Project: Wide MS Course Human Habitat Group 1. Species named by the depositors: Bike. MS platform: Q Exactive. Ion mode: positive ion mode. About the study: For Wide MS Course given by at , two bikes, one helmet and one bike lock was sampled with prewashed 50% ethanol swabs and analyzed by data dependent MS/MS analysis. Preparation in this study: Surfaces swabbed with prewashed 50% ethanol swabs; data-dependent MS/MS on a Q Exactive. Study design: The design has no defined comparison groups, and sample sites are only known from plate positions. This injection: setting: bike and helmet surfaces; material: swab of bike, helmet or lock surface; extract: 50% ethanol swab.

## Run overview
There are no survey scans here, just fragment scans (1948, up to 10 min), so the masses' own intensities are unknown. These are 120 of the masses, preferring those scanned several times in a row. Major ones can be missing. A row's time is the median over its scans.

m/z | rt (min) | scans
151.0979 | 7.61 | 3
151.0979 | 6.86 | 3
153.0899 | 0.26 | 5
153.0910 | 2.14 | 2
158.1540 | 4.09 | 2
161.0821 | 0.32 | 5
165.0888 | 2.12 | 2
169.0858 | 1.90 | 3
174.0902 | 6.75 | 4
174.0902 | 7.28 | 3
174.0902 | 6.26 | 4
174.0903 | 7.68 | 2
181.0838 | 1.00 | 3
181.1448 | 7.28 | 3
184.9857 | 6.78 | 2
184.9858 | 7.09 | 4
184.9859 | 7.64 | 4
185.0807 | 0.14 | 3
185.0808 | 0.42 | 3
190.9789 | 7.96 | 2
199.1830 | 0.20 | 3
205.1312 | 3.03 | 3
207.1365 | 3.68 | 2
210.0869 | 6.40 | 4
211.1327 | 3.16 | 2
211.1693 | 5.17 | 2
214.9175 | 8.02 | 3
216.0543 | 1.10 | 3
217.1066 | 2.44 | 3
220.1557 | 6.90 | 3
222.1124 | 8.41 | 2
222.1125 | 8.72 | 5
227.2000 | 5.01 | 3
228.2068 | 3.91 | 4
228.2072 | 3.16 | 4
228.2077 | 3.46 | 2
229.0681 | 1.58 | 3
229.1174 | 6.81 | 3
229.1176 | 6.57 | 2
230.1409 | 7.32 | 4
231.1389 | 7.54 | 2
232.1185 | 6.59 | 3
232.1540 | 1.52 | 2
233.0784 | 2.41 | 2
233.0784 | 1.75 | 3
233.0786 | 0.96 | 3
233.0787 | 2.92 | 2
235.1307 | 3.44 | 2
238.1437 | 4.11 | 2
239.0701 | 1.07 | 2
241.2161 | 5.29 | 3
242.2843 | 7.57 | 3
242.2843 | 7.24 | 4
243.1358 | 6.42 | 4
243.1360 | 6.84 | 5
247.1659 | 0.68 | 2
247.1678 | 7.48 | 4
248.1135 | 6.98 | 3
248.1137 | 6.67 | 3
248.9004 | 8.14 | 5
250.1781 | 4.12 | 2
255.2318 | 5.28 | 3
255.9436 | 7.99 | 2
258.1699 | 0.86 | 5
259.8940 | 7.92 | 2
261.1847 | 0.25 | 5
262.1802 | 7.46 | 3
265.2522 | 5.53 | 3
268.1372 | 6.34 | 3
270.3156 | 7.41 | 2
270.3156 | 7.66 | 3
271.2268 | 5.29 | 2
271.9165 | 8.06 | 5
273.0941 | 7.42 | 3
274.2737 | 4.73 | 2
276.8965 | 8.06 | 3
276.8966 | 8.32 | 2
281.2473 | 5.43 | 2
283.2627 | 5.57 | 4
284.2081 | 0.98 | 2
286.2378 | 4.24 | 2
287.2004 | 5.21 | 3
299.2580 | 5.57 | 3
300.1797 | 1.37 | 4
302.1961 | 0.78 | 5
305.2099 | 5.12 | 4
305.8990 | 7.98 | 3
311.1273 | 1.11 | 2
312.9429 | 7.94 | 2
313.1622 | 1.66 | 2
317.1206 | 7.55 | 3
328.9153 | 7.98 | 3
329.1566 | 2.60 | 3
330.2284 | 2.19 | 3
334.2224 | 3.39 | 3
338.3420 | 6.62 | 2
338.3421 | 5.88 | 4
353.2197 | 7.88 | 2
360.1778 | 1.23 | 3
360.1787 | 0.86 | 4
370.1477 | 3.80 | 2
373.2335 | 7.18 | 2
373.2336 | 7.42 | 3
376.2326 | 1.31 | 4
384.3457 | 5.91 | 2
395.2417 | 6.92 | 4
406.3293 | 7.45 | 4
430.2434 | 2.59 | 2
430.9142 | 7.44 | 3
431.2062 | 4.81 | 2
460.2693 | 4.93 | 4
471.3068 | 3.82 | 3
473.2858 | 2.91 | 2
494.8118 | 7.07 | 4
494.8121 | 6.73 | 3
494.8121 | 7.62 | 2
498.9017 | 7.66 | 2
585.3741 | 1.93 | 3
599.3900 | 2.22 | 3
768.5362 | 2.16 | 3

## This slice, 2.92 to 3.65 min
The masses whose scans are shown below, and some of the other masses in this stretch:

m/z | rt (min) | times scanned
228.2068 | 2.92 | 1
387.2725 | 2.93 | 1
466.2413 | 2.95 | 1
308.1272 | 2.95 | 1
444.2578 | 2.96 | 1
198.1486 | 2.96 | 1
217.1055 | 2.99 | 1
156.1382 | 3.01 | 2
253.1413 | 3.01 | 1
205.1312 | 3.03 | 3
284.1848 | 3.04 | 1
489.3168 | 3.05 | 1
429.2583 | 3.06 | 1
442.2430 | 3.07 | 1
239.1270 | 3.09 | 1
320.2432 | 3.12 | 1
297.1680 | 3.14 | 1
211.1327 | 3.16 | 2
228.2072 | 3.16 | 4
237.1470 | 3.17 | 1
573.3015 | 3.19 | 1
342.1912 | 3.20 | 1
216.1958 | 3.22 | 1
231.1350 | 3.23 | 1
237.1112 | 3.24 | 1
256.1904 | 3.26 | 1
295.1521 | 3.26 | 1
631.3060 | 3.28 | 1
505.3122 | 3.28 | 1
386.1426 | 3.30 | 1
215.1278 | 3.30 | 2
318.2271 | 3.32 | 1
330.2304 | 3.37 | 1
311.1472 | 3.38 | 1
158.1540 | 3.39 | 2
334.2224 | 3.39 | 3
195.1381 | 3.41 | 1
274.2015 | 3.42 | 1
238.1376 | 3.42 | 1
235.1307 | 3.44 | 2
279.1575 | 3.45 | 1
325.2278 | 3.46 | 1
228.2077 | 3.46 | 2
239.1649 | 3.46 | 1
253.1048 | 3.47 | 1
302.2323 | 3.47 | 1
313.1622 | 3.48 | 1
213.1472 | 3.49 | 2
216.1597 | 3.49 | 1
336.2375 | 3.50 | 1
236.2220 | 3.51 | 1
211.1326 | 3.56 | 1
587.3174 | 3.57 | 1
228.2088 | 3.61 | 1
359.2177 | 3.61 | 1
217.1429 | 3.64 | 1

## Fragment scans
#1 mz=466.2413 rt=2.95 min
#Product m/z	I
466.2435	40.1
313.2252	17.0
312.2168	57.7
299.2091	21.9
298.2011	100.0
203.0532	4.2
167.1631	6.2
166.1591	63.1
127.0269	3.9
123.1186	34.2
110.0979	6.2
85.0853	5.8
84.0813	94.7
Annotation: Ranked ion formulas (unconfirmed): C22H37NNaO8+, score 0.21. Small ions: 166.1591 C11H20N+, 84.0813 C5H10N+. Often a marker: 84.0813 (lysine or pipecolate immonium); isomers are possible.

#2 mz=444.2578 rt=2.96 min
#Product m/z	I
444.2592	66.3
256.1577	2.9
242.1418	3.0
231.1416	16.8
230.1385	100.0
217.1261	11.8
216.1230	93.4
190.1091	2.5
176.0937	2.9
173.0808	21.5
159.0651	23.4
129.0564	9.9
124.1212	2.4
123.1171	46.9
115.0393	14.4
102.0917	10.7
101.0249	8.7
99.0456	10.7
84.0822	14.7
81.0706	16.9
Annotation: Tentative composition C22H38NO8+. (p = 0.69).
Candidates for C22H37NO8 [M+H]+, with the chance of each:
  12% CCOC(=O)CCC(=O)OCCN1C(C)(C)CC(OC(=O)CCC(=O)OC)CC1(C)C (in silico)
  88% other
Peak formulas, by exact mass:
  81.0706 = C6H9+
  102.0917 = C5H12NO+
  115.0393 = C5H7O3+
  123.1171 = C9H15+
  159.0651 = C7H11O4+
  173.0808 = C8H13O4+
  216.1230 = C10H18NO4+
  230.1385 = C11H20NO4+
  444.2592 = precursor

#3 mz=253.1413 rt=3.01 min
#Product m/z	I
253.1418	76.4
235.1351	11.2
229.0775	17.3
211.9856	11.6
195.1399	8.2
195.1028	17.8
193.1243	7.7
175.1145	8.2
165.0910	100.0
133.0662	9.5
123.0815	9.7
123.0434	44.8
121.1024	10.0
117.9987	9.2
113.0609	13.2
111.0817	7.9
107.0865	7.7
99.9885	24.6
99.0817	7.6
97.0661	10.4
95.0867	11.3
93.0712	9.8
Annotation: Tentative composition C12H22NaO4+.

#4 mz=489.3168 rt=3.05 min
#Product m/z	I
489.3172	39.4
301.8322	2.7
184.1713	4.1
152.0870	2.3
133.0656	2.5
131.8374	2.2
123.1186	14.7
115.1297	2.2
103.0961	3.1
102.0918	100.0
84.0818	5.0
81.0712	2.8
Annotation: Ranked ion formulas (unconfirmed): C24H45N2O8+, score 0.17. Small ions: 102.0918 C5H12NO+.

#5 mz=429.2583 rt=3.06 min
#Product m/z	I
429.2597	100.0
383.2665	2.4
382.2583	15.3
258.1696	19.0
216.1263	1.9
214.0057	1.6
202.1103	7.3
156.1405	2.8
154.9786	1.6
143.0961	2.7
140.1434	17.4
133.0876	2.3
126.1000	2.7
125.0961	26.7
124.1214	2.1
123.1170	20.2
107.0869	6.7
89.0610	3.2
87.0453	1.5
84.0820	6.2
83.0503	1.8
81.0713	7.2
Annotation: Small ions: 140.1434 C9H18N+, 125.0961 C8H13O+, 123.1170 C9H15+.

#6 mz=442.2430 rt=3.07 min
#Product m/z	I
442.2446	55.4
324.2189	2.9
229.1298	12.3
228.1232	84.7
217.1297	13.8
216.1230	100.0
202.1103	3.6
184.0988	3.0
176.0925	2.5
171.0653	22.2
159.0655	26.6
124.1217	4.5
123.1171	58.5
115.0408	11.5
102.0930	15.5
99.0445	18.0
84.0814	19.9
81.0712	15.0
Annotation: Small ions: 123.1171 C9H15+, 99.0445 C5H7O2+, 84.0814 C5H10N+. Often a marker: 84.0814 (lysine or pipecolate immonium); isomers are possible.

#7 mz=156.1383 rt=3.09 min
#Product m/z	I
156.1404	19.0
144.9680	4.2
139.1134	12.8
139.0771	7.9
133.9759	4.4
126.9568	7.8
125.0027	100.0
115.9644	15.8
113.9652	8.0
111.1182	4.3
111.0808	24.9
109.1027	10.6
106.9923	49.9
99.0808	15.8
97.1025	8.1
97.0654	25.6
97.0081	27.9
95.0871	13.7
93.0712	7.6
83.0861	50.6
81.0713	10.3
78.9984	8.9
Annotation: Composition C9H18NO+; not identified further. This scan alone may not settle the call. Much of the strong signal is not assigned to this ion.

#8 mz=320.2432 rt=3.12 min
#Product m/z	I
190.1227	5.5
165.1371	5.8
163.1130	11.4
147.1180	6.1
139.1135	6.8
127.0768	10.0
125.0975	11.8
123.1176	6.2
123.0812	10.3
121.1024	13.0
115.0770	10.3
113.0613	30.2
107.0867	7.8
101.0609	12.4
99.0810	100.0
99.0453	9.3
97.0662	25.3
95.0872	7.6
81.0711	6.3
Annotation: Small ions: 123.1176 C9H15+, 99.0810 C6H11O+.

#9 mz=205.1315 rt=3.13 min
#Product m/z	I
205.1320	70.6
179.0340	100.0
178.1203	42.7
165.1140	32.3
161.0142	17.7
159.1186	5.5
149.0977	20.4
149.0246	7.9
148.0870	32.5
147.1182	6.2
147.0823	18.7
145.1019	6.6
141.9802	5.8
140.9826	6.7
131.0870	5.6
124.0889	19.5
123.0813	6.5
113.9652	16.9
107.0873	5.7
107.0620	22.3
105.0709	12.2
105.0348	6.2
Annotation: Tentative composition C10H18N2NaO+. This scan alone may not settle the call.

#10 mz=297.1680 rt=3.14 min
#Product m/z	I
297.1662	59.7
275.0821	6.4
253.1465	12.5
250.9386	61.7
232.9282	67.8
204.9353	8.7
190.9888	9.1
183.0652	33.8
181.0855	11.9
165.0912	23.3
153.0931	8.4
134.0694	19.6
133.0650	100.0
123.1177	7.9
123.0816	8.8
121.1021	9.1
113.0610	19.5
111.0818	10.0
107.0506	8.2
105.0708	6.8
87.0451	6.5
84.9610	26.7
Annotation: Small ions: 123.1177 C9H15+.

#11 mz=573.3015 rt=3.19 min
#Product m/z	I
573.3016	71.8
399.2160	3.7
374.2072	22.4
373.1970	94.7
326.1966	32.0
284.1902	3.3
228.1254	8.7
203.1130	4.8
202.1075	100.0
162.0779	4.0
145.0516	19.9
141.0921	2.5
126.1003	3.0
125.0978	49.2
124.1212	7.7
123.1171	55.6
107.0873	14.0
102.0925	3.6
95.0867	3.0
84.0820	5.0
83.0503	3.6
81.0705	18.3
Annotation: Small ions: 145.0516 C7H5N4+, 123.1171 C9H15+, 81.0705 C6H9+.

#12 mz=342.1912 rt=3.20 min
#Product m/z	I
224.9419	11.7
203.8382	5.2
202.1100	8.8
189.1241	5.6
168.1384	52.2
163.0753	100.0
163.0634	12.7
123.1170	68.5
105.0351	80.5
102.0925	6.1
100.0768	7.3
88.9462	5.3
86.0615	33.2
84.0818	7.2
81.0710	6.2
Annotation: Tentative composition C17H28NO6+. (p = 0.53).
Peak formulas, by exact mass:
  81.0710 = C6H9+
  84.0818 = C5H10N+
  100.0768 = C5H10NO+
  102.0925 = C5H12NO+
  123.1170 = C9H15+
  163.0634 = C9H9NO2+•
  163.0753 = C10H11O2+
  168.1384 = C10H18NO+

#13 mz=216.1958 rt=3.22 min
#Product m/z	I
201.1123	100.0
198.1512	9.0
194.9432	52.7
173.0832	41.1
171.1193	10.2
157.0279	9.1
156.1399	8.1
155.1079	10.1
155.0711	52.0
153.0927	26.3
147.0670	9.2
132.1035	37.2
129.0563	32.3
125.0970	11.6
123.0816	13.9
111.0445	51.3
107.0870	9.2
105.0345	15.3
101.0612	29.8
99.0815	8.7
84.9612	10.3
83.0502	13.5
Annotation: Tentative composition C12H26NO2+. This spectrum alone may not be enough to confirm it. Much of the strong signal is not assigned to this ion.

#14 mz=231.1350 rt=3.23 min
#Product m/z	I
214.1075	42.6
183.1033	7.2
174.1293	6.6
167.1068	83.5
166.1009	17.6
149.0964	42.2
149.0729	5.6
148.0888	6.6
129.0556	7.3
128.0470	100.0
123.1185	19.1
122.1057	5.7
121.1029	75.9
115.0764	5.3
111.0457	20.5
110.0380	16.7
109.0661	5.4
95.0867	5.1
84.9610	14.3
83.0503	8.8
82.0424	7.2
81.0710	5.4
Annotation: Composition C13H20NaO2+; not identified further. Another ion of the same compound would help confirm this. Much of the strong signal is not assigned to this ion.

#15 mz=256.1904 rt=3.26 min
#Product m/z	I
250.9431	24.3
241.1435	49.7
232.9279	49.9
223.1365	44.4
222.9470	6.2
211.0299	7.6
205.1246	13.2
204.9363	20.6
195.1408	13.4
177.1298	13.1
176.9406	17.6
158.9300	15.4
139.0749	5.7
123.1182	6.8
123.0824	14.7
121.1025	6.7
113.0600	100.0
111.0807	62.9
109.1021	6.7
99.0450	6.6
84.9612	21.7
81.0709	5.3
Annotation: Likely formula C14H22O3 ([M+NH4]+, ion C14H26NO3+). Much of the strong signal is not assigned to this ion.

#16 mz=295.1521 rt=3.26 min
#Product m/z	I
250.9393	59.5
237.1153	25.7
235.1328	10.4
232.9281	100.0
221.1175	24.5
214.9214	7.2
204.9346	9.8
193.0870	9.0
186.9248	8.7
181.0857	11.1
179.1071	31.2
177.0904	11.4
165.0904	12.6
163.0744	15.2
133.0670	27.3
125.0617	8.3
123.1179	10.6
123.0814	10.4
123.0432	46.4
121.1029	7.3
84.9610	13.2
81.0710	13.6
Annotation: Losses from the precursor: C2H4O2 to 235.1328. Small ions: 123.0814 C8H11O+.

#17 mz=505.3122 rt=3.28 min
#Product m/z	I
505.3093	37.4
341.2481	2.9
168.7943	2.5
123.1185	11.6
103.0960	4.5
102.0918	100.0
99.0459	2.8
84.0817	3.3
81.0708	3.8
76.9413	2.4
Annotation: Ranked ion formulas (unconfirmed): C24H45N2O9+, score 0.27. Small ions: 102.0918 C5H12NO+.

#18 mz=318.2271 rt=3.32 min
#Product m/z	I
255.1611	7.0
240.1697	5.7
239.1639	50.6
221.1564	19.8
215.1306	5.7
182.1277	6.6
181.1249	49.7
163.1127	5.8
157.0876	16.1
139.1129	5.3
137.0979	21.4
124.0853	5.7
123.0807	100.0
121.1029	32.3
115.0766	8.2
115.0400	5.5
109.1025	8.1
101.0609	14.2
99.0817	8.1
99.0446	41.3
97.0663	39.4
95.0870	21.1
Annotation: Tentative composition C16H32NO5+. This spectrum alone may not be enough to confirm it. (p = 0.67).
Peak formulas, by exact mass:
  99.0446 = C5H7O2+
  101.0609 = C5H9O2+
  115.0400 = C5H7O3+
  115.0766 = C6H11O2+
  123.0807 = C8H11O+
  139.1129 = C9H15O+
  163.1127 = C11H15O+
  239.1639 = C14H23O3+

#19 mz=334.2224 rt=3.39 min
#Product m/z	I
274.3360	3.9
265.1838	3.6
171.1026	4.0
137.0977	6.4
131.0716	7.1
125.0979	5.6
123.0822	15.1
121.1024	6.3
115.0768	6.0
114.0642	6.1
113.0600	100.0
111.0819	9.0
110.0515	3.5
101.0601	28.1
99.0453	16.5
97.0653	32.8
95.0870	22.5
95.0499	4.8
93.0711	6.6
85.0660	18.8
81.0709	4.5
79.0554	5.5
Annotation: Tentative composition C16H32NO6+. This spectrum alone may not be enough to confirm it. (p = 0.63).
Peak formulas, by exact mass:
  79.0554 = C6H7+
  81.0709 = C6H9+
  93.0711 = C7H9+
  95.0499 = C6H7O+
  97.0653 = C6H9O+
  99.0453 = C5H7O2+
  101.0601 = C5H9O2+
  113.0600 = C6H9O2+
  121.1024 = C9H13+
  131.0716 = C6H11O3+
  171.1026 = C9H15O3+

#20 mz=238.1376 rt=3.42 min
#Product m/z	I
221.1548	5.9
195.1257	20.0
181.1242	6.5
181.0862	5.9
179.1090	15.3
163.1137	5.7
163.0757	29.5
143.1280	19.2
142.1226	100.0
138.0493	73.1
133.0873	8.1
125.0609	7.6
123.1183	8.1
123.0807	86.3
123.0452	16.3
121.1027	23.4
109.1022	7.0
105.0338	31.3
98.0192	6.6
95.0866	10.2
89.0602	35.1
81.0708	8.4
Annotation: Not annotated.

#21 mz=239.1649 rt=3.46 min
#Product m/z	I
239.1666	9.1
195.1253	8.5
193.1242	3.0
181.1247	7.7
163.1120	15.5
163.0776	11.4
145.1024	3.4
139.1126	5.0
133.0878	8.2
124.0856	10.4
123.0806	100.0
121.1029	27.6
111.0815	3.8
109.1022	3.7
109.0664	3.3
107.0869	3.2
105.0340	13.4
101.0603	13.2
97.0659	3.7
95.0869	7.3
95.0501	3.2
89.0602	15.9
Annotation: Likely formula C14H22O3 ([M+H]+, ion C14H23O3+). (p = 0.83).
Peak formulas, by exact mass:
  101.0603 = C5H9O2+
  105.0340 = C7H5O+
  123.0806 = C8H11O+
  139.1126 = C9H15O+
  163.1120 = C11H15O+ loss of C3H8O2
  239.1666 = precursor

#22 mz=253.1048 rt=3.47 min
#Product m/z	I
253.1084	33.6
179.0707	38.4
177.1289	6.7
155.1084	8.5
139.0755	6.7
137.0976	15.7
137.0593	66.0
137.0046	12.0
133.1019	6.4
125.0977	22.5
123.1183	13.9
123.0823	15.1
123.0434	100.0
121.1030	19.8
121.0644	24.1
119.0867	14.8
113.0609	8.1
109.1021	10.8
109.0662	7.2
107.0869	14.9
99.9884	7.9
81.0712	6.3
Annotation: Tentative composition C11H18NaO5+. Another ion of the same compound would help confirm this.

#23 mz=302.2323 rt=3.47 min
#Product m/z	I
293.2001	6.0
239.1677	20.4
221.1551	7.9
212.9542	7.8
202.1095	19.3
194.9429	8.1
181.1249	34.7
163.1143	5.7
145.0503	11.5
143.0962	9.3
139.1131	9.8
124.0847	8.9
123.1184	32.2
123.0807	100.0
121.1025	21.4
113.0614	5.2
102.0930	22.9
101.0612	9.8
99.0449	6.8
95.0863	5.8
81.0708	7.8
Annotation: Likely formula C16H28O4 ([M+NH4]+, ion C16H32NO4+). (p = 0.71).
Peak formulas, by exact mass:
  81.0708 = C6H9+
  95.0863 = C7H11+
  99.0449 = C5H7O2+
  121.1025 = C9H13+
  123.0807 = C8H11O+
  139.1131 = C9H15O+
  145.0503 = C6H9O4+
  221.1551 = C14H21O2+

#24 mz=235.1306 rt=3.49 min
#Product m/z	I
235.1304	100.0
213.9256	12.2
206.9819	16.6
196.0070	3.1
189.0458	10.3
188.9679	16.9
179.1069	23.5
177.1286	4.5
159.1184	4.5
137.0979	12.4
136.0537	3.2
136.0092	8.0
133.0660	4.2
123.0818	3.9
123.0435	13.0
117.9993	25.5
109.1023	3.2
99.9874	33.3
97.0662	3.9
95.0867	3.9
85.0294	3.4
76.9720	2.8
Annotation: Composition C12H20NaO3+; not identified further. Another ion of the same compound would help confirm this.

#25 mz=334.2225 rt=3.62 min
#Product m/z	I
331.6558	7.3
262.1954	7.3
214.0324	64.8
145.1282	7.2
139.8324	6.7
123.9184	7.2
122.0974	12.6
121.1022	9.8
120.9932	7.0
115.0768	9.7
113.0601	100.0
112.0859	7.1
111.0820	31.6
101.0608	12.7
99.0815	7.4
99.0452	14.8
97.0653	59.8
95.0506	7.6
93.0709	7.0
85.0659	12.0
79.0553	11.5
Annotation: Tentative composition C16H32NO6+. This spectrum alone may not be enough to confirm it. (p = 0.58).
Peak formulas, by exact mass:
  79.0553 = C6H7+
  85.0659 = C5H9O+
  93.0709 = C7H9+
  97.0653 = C6H9O+
  99.0452 = C5H7O2+
  99.0815 = C6H11O+
  101.0608 = C5H9O2+
  113.0601 = C6H9O2+
  121.1022 = C9H13+

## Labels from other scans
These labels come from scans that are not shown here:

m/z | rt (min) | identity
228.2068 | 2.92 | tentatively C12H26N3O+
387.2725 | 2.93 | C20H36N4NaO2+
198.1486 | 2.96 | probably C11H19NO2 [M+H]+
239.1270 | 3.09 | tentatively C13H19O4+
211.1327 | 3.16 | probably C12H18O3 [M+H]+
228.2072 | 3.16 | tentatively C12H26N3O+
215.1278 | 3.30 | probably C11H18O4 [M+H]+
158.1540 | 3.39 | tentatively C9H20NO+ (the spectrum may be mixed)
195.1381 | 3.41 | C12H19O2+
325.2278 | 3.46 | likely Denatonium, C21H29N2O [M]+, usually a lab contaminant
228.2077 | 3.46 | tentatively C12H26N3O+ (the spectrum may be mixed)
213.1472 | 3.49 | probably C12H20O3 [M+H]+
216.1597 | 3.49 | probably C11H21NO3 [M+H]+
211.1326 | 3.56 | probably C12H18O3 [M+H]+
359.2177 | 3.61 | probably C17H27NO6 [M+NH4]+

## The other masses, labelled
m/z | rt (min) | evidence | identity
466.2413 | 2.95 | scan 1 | not assigned
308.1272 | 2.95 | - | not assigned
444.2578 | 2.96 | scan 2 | tentatively C22H38NO8+
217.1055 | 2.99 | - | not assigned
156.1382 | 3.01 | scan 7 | probably C9H18NO+ (the spectrum may be mixed)
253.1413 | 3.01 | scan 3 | tentatively C12H22NaO4+
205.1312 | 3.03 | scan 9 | tentatively C10H18N2NaO+
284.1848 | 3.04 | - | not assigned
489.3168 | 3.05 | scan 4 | not assigned
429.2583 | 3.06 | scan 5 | not assigned
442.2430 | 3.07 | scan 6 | not assigned
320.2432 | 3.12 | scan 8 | not assigned
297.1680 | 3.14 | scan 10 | not assigned
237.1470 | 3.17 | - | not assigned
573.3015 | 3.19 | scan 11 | not assigned
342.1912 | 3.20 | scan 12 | tentatively C17H28NO6+
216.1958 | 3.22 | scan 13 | tentatively C12H26NO2+ (the spectrum may be mixed)
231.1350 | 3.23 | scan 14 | probably C13H20NaO2+ (the spectrum may be mixed)
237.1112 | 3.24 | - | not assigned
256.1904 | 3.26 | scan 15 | probably C14H22O3 [M+NH4]+ (the spectrum may be mixed)
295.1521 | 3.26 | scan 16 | not assigned
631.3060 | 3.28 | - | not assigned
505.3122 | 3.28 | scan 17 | not assigned
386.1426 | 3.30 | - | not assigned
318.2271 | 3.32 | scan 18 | tentatively C16H32NO5+
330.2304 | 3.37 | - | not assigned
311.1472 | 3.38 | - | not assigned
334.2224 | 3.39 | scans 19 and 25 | tentatively C16H32NO6+
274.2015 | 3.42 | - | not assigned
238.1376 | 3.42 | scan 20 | not assigned
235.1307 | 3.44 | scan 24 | probably C12H20NaO3+
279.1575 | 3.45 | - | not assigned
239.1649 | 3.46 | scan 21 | probably C14H22O3 [M+H]+
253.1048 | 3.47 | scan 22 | tentatively C11H18NaO5+
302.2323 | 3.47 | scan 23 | probably C16H28O4 [M+NH4]+
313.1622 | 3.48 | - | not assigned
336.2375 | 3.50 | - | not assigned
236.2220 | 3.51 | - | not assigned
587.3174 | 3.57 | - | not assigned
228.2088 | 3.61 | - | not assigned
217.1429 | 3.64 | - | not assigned